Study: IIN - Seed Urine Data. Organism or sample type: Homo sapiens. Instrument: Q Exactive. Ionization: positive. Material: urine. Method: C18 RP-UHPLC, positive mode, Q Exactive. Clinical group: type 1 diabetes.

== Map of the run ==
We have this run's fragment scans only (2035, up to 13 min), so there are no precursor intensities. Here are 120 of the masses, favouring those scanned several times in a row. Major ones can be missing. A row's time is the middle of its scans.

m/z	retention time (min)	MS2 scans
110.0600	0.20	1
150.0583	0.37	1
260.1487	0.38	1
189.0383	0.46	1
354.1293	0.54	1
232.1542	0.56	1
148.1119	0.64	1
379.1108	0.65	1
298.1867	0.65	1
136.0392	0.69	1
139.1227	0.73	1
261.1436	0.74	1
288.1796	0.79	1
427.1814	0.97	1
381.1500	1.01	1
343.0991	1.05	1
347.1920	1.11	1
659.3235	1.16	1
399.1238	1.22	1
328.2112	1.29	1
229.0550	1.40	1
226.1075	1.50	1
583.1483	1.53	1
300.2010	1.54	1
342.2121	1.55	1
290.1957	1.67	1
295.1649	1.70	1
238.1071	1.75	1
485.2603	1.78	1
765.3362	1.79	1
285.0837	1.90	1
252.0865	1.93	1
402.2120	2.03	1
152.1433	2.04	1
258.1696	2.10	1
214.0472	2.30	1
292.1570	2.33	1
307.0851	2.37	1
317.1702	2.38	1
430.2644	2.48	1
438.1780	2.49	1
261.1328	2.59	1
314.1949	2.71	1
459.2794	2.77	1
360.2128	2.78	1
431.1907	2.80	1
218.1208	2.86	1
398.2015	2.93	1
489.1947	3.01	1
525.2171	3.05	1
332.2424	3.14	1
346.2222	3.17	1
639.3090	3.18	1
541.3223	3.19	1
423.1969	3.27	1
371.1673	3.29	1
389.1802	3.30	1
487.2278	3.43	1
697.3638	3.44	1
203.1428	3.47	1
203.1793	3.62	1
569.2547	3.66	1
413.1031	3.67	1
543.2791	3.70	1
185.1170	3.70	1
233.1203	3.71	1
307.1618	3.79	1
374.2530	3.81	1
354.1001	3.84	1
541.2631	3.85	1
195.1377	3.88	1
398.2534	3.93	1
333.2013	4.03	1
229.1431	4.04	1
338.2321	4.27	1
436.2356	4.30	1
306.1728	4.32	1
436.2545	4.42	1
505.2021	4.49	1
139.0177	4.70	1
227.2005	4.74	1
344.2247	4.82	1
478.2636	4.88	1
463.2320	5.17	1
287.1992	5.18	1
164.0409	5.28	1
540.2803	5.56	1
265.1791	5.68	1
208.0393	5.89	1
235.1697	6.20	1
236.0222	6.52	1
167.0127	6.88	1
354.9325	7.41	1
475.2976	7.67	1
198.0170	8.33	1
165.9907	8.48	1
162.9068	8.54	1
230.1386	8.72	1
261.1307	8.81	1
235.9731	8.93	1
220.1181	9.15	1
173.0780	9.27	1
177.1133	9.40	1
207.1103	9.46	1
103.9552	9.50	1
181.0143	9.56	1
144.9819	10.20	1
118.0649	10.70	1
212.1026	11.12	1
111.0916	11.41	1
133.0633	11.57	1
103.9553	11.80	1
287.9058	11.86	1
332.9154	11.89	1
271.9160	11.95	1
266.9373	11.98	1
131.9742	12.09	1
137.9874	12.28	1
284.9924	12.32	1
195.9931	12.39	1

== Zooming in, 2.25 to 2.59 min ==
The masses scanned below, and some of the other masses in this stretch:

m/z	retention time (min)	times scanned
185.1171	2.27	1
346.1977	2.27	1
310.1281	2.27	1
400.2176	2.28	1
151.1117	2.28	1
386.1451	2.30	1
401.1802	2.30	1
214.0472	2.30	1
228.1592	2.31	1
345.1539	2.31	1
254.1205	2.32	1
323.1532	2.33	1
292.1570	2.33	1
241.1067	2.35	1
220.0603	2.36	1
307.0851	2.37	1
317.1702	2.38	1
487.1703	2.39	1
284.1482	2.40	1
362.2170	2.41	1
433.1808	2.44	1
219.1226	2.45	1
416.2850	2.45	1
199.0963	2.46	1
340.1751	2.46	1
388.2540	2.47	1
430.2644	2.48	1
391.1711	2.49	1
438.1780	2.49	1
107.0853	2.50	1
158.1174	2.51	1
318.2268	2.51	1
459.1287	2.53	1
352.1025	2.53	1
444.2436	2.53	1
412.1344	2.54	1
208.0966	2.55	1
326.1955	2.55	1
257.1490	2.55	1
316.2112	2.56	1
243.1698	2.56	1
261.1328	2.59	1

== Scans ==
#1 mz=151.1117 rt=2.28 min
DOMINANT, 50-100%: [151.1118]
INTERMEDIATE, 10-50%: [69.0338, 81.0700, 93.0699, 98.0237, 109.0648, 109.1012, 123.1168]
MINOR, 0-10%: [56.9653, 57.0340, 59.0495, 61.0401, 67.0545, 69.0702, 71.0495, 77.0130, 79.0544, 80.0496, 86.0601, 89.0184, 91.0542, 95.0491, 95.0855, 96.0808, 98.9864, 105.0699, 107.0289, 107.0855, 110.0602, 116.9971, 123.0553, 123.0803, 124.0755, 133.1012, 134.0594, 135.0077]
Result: The ion is C10H15O+. Possibly formed in the source.
Fragment ions:
  m/z 151.1118 C10H15O+ precursor
  m/z 133.1012 C10H13+ (loss of H2O)
  m/z 123.1168 C9H15+ (loss of CO)
  m/z 123.0803 C8H11O+ (loss of C2H4)
  m/z 109.1012 C8H13+ (loss of C2H2O)
  m/z 109.0648 C7H9O+ (loss of C3H6)
  m/z 107.0855 C8H11+ (loss of C2H4O)
  m/z 105.0699 C8H9+ (loss of C2H6O)
  m/z 95.0855 C7H11+ (loss of C3H4O)
  m/z 95.0491 C6H7O+ (loss of C4H8)
  m/z 93.0699 C7H9+ (loss of C3H6O)
  m/z 91.0542 C7H7+ (loss of C3H8O)
  m/z 81.0700 C6H9+ (loss of C4H6O)
  m/z 79.0544 C6H7+ (loss of C4H8O)
  m/z 71.0495 C4H7O+ (loss of C6H8)
  m/z 69.0702 C5H9+ (loss of C5H6O)
  m/z 69.0338 C4H5O+ (loss of C6H10)
  m/z 67.0545 C5H7+ (loss of C5H8O)
  m/z 59.0495 C3H7O+ (loss of C7H8)
  m/z 57.0340 C3H5O+ (loss of C7H10)

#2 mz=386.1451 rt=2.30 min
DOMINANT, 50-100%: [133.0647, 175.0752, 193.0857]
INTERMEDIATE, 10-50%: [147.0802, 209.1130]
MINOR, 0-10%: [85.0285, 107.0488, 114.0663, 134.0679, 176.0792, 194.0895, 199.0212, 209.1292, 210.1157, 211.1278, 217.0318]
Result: Ion C17H24NO9+, likely [M+NH4]+ of C17H20O9; structure open.
Fragment ions:
  m/z 193.0857 C11H13O3+
  m/z 175.0752 C11H11O2+
  m/z 147.0802 C10H11O+
  m/z 133.0647 C9H9O+
  m/z 107.0488 C7H7O+

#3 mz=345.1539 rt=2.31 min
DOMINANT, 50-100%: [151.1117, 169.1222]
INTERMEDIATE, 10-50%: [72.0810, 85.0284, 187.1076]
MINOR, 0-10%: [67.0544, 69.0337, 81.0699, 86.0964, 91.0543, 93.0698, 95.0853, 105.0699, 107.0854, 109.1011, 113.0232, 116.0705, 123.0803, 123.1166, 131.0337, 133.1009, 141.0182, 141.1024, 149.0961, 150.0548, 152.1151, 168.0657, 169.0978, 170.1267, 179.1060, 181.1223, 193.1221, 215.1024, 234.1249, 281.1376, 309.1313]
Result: Ion C16H25O8+, likely [M+H]+ of C16H24O8; structure open.
Fragment ions:
  m/z 179.1060 C11H15O2+
  m/z 169.1222 C10H17O2+
  m/z 151.1117 C10H15O+
  m/z 149.0961 C10H13O+
  m/z 141.0182 C6H5O4+
  m/z 133.1009 C10H13+
  m/z 123.1166 C9H15+
  m/z 113.0232 C5H5O3+
  m/z 109.1011 C8H13+
  m/z 107.0854 C8H11+
  m/z 93.0698 C7H9+
  m/z 85.0284 C4H5O2+
  m/z 81.0699 C6H9+

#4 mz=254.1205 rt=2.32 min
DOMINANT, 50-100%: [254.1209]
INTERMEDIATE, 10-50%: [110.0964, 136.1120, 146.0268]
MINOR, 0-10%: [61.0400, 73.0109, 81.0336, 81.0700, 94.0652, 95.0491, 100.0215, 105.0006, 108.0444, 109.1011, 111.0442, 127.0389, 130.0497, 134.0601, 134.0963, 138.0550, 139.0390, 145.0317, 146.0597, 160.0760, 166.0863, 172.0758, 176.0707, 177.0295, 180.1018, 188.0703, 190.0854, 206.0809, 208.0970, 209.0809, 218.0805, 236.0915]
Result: The ion is C13H20NO2S+.
Fragment ions:
  m/z 254.1209 C13H20NO2S+ precursor
  m/z 190.0854 C11H12NO2+
  m/z 180.1018 C10H14NO2+ (loss of C3H6S)
  m/z 176.0707 C10H10NO2+
  m/z 172.0758 C11H10NO+
  m/z 166.0863 C9H12NO2+ (loss of C4H8S)
  m/z 160.0760 C10H10NO+
  m/z 146.0597 C9H8NO+
  m/z 146.0268 C5H8NO2S+
  m/z 145.0317 C6H9O2S+
  m/z 138.0550 C7H8NO2+
  m/z 136.1120 C9H14N+
  m/z 134.0963 C9H12N+
  m/z 134.0601 C8H8NO+
  m/z 111.0442 C6H7O2+
  m/z 110.0964 C7H12N+
  m/z 109.1011 C8H13+
  m/z 108.0444 C6H6NO+
  m/z 105.0006 C3H5O2S+
  m/z 100.0215 C4H6NS+
  m/z 95.0491 C6H7O+
  m/z 94.0652 C6H8N+
  m/z 81.0700 C6H9+
  m/z 81.0336 C5H5O+
  m/z 73.0109 C3H5S+

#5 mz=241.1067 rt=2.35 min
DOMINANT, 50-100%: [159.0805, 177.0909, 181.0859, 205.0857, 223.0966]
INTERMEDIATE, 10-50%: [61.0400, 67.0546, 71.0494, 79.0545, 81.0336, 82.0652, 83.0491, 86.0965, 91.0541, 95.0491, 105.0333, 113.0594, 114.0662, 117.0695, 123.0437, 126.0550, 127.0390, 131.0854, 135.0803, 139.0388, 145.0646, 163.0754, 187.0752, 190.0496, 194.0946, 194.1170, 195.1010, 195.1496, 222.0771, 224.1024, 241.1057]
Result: Level 4: C12H17O5+.
Fragment ions:
  m/z 241.1057 C12H17O5+ precursor
  m/z 223.0966 C12H15O4+ (loss of H2O)
  m/z 205.0857 C12H13O3+ (loss of 2 H2O)
  m/z 195.1010 C11H15O3+ (loss of CH2O2)
  m/z 194.0946 C11H14O3+•
  m/z 187.0752 C12H11O2+ (loss of 3 H2O)
  m/z 181.0859 C10H13O3+ (loss of C2H4O2)
  m/z 177.0909 C11H13O2+ (loss of CH2O2 + H2O)
  m/z 163.0754 C10H11O2+ (loss of C2H6O3)
  m/z 159.0805 C11H11O+
  m/z 145.0646 C10H9O+
  m/z 139.0388 C7H7O3+
  m/z 135.0803 C9H11O+
  m/z 131.0854 C10H11+
  m/z 127.0390 C6H7O3+
  m/z 123.0437 C7H7O2+
  m/z 117.0695 C9H9+
  m/z 113.0594 C6H9O2+
  m/z 105.0333 C7H5O+
  m/z 95.0491 C6H7O+
  m/z 91.0541 C7H7+
  m/z 83.0491 C5H7O+
  m/z 81.0336 C5H5O+
  m/z 79.0545 C6H7+
  m/z 71.0494 C4H7O+
  m/z 67.0546 C5H7+

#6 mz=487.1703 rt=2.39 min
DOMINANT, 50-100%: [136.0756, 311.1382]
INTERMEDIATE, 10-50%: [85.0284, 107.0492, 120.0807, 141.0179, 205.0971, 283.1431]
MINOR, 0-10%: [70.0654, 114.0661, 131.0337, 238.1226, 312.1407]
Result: Ion C24H27N2O9+, likely [M+H]+ of C24H26N2O9; structure open. Class: Organooxygen compounds.
Candidates for C24H26N2O9 [M+H]+, with the chance of each:
  O=C1NC(Cc2ccc(OC3OC(C(=O)O)C(O)C(O)C3O)cc2)C(=O)NC1Cc1ccccc1 (in silico): 18%
  not listed: 82%
Fragment ions:
  m/z 311.1382 C18H19N2O3+
  m/z 283.1431 C17H19N2O2+
  m/z 205.0971 C11H13N2O2+
  m/z 141.0179 C6H5O4+
  m/z 136.0756 C8H10NO+
  m/z 120.0807 C8H10N+
  m/z 107.0492 C7H7O+
  m/z 85.0284 C4H5O2+

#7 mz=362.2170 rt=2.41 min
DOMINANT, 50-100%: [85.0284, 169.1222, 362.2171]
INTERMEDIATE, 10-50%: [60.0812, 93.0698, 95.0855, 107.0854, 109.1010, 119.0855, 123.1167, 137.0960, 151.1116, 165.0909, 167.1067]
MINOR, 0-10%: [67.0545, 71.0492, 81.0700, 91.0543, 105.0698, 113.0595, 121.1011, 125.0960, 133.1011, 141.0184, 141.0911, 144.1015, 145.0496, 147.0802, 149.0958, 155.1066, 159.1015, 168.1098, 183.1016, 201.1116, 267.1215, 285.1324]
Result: The ion is C17H32NO7+.
Fragment ions:
  m/z 362.2171 C17H32NO7+ precursor
  m/z 285.1324 C14H21O6+
  m/z 201.1116 C10H17O4+
  m/z 183.1016 C10H15O3+
  m/z 169.1222 C10H17O2+
  m/z 167.1067 C10H15O2+
  m/z 165.0909 C10H13O2+
  m/z 155.1066 C9H15O2+
  m/z 151.1116 C10H15O+
  m/z 147.0802 C10H11O+
  m/z 145.0496 C6H9O4+
  m/z 144.1015 C7H14NO2+
  m/z 141.0184 C6H5O4+
  m/z 137.0960 C9H13O+
  m/z 133.1011 C10H13+
  m/z 123.1167 C9H15+
  m/z 121.1011 C9H13+
  m/z 119.0855 C9H11+
  m/z 113.0595 C6H9O2+
  m/z 109.1010 C8H13+
  m/z 107.0854 C8H11+
  m/z 105.0698 C8H9+
  m/z 95.0855 C7H11+
  m/z 93.0698 C7H9+
  m/z 91.0543 C7H7+
  m/z 85.0284 C4H5O2+
  m/z 81.0700 C6H9+
  m/z 67.0545 C5H7+
  m/z 60.0812 C3H10N+

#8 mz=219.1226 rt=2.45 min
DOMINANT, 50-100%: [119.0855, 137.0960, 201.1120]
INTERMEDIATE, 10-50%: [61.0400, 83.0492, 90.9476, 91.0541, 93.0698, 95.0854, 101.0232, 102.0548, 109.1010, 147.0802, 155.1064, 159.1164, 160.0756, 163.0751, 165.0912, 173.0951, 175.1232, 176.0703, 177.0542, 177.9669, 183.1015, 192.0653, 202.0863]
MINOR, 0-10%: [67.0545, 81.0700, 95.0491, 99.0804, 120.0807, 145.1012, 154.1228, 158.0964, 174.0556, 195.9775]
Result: Ion C10H19O5+, likely [M+H]+ of C10H18O5; structure open.
Fragment ions:
  m/z 201.1120 C10H17O4+ (loss of H2O)
  m/z 183.1015 C10H15O3+ (loss of 2 H2O)
  m/z 165.0912 C10H13O2+ (loss of 3 H2O)
  m/z 155.1064 C9H15O2+ (loss of CH2O2 + H2O)
  m/z 147.0802 C10H11O+
  m/z 137.0960 C9H13O+
  m/z 119.0855 C9H11+
  m/z 109.1010 C8H13+
  m/z 101.0232 C4H5O3+
  m/z 99.0804 C6H11O+
  m/z 95.0854 C7H11+
  m/z 95.0491 C6H7O+
  m/z 93.0698 C7H9+
  m/z 91.0541 C7H7+
  m/z 83.0492 C5H7O+
  m/z 81.0700 C6H9+
  m/z 67.0545 C5H7+

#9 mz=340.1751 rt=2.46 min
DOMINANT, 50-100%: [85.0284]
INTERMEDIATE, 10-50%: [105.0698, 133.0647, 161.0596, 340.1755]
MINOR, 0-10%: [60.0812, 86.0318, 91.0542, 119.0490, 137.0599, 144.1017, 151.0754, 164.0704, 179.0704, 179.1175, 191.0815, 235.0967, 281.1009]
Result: The ion is C17H26NO6+.
Fragment ions:
  m/z 340.1755 C17H26NO6+ precursor
  m/z 179.0704 C10H11O3+
  m/z 161.0596 C10H9O2+
  m/z 151.0754 C9H11O2+
  m/z 144.1017 C7H14NO2+
  m/z 133.0647 C9H9O+
  m/z 119.0490 C8H7O+
  m/z 105.0698 C8H9+
  m/z 91.0542 C7H7+
  m/z 85.0284 C4H5O2+
  m/z 60.0812 C3H10N+

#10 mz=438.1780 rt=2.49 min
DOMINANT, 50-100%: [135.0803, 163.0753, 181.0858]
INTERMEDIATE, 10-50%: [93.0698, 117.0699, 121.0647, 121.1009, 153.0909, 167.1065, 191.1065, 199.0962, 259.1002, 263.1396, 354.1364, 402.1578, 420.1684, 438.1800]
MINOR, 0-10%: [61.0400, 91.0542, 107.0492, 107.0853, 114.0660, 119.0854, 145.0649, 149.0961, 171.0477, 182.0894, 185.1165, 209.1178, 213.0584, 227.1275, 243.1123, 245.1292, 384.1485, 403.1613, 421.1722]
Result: C20H29N3O6P+ fits the precursor's mass; [M+H]+ of C20H28N3O6P. Structure not assigned.
Fragment ions:
  m/z 438.1800 C20H29N3O6P+ precursor
  m/z 420.1684 C20H27N3O5P+ (loss of H2O)
  m/z 402.1578 C20H25N3O4P+ (loss of 2 H2O)
  m/z 243.1123 C14H15N2O2+
  m/z 209.1178 C12H17O3+
  m/z 191.1065 C12H15O2+
  m/z 185.1165 C10H17O3+
  m/z 181.0858 C10H13O3+
  m/z 167.1065 C10H15O2+
  m/z 163.0753 C10H11O2+
  m/z 153.0909 C9H13O2+
  m/z 149.0961 C10H13O+
  m/z 135.0803 C9H11O+
  m/z 121.1009 C9H13+
  m/z 121.0647 C8H9O+
  m/z 117.0699 C9H9+
  m/z 114.0660 C4H8N3O+
  m/z 107.0853 C8H11+
  m/z 107.0492 C7H7O+
  m/z 93.0698 C7H9+
  m/z 91.0542 C7H7+

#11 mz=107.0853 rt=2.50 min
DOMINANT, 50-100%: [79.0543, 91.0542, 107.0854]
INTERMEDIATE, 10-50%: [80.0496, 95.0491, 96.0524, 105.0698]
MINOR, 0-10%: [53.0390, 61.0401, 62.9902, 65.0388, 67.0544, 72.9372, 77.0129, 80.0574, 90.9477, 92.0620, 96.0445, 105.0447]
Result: The ion is C8H11+.
Candidates for C8H12O [M+H-H2O]+, with the chance of each:
  2,5-dimethylcyclohexa-2,4-dien-1-ol, CC1=CC=C(C)C(O)C1: 7%
  1,5-dimethylcyclohexa-2,4-dien-1-ol, CC1=CC=CC(C)(O)C1: 6%
  1,4-dimethylcyclohexa-2,4-dien-1-ol, CC1=CCC(C)(O)C=C1: 5%
  not listed: 82%
Fragment ions:
  m/z 107.0854 C8H11+ precursor
  m/z 91.0542 C7H7+ (loss of CH4)
  m/z 79.0543 C6H7+ (loss of C2H4)
  m/z 67.0544 C5H7+ (loss of C3H4)
  m/z 65.0388 C5H5+ (loss of C3H6)
  m/z 53.0390 C4H5+ (loss of C4H6)

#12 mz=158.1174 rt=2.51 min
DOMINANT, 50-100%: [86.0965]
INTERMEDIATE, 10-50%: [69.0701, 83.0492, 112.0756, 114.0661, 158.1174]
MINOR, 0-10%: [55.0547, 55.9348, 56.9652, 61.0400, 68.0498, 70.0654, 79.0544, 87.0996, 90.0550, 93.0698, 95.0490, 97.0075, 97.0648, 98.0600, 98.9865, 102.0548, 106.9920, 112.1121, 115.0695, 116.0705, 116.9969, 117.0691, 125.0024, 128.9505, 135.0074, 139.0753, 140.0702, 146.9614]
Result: The ion is C8H16NO2+.
Fragment ions:
  m/z 158.1174 C8H16NO2+ precursor
  m/z 116.0705 C5H10NO2+ (loss of C3H6)
  m/z 112.1121 C7H14N+ (loss of CH2O2)
  m/z 112.0756 C6H10NO+ (loss of C2H6O)
  m/z 98.0600 C5H8NO+ (loss of C3H8O)
  m/z 97.0648 C6H9O+ (loss of C2H7NO)
  m/z 86.0965 C5H12N+ (loss of C3H4O2)
  m/z 83.0492 C5H7O+ (loss of C3H9NO)
  m/z 70.0654 C4H8N+ (loss of C4H8O2)
  m/z 69.0701 C5H9+ (loss of C3H7NO2)
  m/z 68.0498 C4H6N+ (loss of C4H10O2)
  m/z 55.0547 C4H7+

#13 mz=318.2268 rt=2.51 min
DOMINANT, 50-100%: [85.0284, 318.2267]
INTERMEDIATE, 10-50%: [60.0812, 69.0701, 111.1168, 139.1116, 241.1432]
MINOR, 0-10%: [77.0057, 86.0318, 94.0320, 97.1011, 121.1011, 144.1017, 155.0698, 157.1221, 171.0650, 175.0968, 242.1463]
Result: acylcarnitine; CAR 9:0;O; C16H31NO5; [M+H]+.
Fragment ions:
  m/z 318.2267 C16H32NO5+ precursor
  m/z 241.1432 C13H21O4+
  m/z 171.0650 C8H11O4+
  m/z 139.1116 C9H15O+
  m/z 111.1168 C8H15+
  m/z 85.0284 C4H5O2+
  m/z 69.0701 C5H9+
  m/z 60.0812 C3H10N+

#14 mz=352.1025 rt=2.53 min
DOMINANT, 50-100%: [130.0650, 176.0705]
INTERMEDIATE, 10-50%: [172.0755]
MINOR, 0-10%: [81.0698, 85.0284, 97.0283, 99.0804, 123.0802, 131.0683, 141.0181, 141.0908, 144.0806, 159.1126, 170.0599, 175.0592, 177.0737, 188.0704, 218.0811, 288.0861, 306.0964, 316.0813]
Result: The ion is C16H18NO8+.
Fragment ions:
  m/z 288.0861 C15H14NO5+ (loss of CH2O2 + H2O)
  m/z 218.0811 C12H12NO3+
  m/z 176.0705 C10H10NO2+
  m/z 172.0755 C11H10NO+
  m/z 170.0599 C11H8NO+
  m/z 144.0806 C10H10N+
  m/z 141.0908 C8H13O2+
  m/z 141.0181 C6H5O4+
  m/z 130.0650 C9H8N+
  m/z 99.0804 C6H11O+
  m/z 85.0284 C4H5O2+

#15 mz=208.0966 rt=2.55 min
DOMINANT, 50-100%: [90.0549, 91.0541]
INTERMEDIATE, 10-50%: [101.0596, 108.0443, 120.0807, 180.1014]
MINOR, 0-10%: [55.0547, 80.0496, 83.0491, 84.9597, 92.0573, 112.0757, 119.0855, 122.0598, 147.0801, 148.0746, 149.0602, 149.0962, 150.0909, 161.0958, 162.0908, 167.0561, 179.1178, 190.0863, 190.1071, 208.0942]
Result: The ion is C11H14NO3+.
Fragment ions:
  m/z 208.0942 C11H14NO3+ precursor
  m/z 190.0863 C11H12NO2+ (loss of H2O)
  m/z 180.1014 C10H14NO2+ (loss of CO)
  m/z 162.0908 C10H12NO+ (loss of CH2O2)
  m/z 150.0909 C9H12NO+ (loss of C2H2O2)
  m/z 122.0598 C7H8NO+ (loss of C4H6O2)
  m/z 120.0807 C8H10N+ (loss of C3H4O3)
  m/z 108.0443 C6H6NO+
  m/z 101.0596 C5H9O2+
  m/z 91.0541 C7H7+
  m/z 90.0549 C3H8NO2+
  m/z 83.0491 C5H7O+
  m/z 80.0496 C5H6N+
  m/z 55.0547 C4H7+

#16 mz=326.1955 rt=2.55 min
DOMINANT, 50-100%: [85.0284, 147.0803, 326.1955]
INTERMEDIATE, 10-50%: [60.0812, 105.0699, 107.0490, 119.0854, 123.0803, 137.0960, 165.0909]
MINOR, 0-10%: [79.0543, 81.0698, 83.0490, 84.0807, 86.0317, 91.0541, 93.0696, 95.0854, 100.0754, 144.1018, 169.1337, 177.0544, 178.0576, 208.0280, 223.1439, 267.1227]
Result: Level 3: CAR 10:3;O | C17H27NO5 | [M+H]+.
Fragment ions:
  m/z 326.1955 C17H28NO5+ precursor
  m/z 267.1227 C14H19O5+ (loss of C3H9N)
  m/z 165.0909 C10H13O2+
  m/z 147.0803 C10H11O+
  m/z 144.1018 C7H14NO2+
  m/z 137.0960 C9H13O+
  m/z 123.0803 C8H11O+
  m/z 119.0854 C9H11+
  m/z 107.0490 C7H7O+
  m/z 105.0699 C8H9+
  m/z 95.0854 C7H11+
  m/z 93.0696 C7H9+
  m/z 85.0284 C4H5O2+
  m/z 83.0490 C5H7O+
  m/z 79.0543 C6H7+
  m/z 60.0812 C3H10N+

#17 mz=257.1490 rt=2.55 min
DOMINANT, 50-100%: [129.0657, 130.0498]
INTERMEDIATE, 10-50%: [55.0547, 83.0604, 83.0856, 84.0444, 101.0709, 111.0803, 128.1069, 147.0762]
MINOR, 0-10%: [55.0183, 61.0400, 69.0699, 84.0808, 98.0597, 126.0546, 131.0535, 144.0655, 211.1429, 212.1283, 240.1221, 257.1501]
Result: Ion C12H21N2O4+, likely [M+H]+ of C12H20N2O4; structure open. Class: Carboxylic acids and derivatives.
Candidates for C12H20N2O4 [M+H]+, with the chance of each:
  N(2)-[(2E)-3-methylhex-2-enoyl]-glutamine, CCCC(C)=CC(=O)NC(CCC(N)=O)C(=O)O: 17%
  5-amino-2-(hept-2-enoylamino)-5-oxopentanoic acid, CCCCC=CC(=O)NC(CCC(N)=O)C(=O)O (in silico): 6%
  not listed: 77%
Fragment ions:
  m/z 257.1501 C12H21N2O4+ precursor
  m/z 240.1221 C12H18NO4+ (loss of NH3)
  m/z 212.1283 C11H18NO3+ (loss of CH3NO)
  m/z 147.0762 C5H11N2O3+
  m/z 130.0498 C5H8NO3+
  m/z 129.0657 C5H9N2O2+
  m/z 128.1069 C7H14NO+
  m/z 111.0803 C7H11O+
  m/z 101.0709 C4H9N2O+
  m/z 84.0808 C5H10N+
  m/z 84.0444 C4H6NO+
  m/z 83.0856 C6H11+
  m/z 83.0604 C4H7N2+
  m/z 55.0547 C4H7+
  m/z 55.0183 C3H3O+

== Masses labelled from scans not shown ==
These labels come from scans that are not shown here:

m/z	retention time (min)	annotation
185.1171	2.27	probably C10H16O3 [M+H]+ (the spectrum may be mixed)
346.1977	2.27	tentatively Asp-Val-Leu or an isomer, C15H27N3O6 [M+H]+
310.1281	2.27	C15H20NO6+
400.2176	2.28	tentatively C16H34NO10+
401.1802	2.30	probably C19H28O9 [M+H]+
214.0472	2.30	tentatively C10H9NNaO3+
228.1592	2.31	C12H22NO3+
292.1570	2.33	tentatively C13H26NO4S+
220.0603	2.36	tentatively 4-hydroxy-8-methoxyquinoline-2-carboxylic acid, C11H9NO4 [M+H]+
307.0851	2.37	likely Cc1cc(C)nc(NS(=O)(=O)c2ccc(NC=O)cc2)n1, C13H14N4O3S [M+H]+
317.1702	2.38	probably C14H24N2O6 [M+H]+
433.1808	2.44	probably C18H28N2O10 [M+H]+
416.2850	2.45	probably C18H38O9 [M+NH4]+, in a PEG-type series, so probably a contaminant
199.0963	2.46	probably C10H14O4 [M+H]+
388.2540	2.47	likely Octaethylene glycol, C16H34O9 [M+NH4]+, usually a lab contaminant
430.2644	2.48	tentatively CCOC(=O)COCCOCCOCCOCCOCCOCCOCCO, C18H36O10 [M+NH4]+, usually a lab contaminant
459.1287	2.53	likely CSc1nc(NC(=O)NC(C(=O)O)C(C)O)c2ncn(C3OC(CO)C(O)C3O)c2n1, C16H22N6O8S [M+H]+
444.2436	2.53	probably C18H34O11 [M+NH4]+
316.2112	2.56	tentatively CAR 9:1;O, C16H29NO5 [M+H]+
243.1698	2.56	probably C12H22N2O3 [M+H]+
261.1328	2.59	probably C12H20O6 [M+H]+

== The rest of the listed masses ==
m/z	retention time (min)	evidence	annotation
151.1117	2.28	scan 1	C10H15O+
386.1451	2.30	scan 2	probably C17H20O9 [M+NH4]+
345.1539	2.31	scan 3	probably C16H24O8 [M+H]+
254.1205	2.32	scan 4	C13H20NO2S+
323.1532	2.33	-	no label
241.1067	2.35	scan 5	C12H17O5+
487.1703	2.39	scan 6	probably C24H26N2O9 [M+H]+
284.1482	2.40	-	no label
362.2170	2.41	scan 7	C17H32NO7+
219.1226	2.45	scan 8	probably C10H18O5 [M+H]+
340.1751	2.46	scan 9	C17H26NO6+
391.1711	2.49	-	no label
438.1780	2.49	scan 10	probably C20H28N3O6P [M+H]+
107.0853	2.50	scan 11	C8H11+
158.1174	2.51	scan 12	C8H16NO2+
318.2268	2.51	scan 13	CAR 9:0;O, C16H31NO5 [M+H]+
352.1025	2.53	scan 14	C16H18NO8+
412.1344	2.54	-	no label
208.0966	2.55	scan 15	C11H14NO3+
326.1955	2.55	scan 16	CAR 10:3;O, C17H27NO5 [M+H]+
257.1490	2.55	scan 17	probably C12H20N2O4 [M+H]+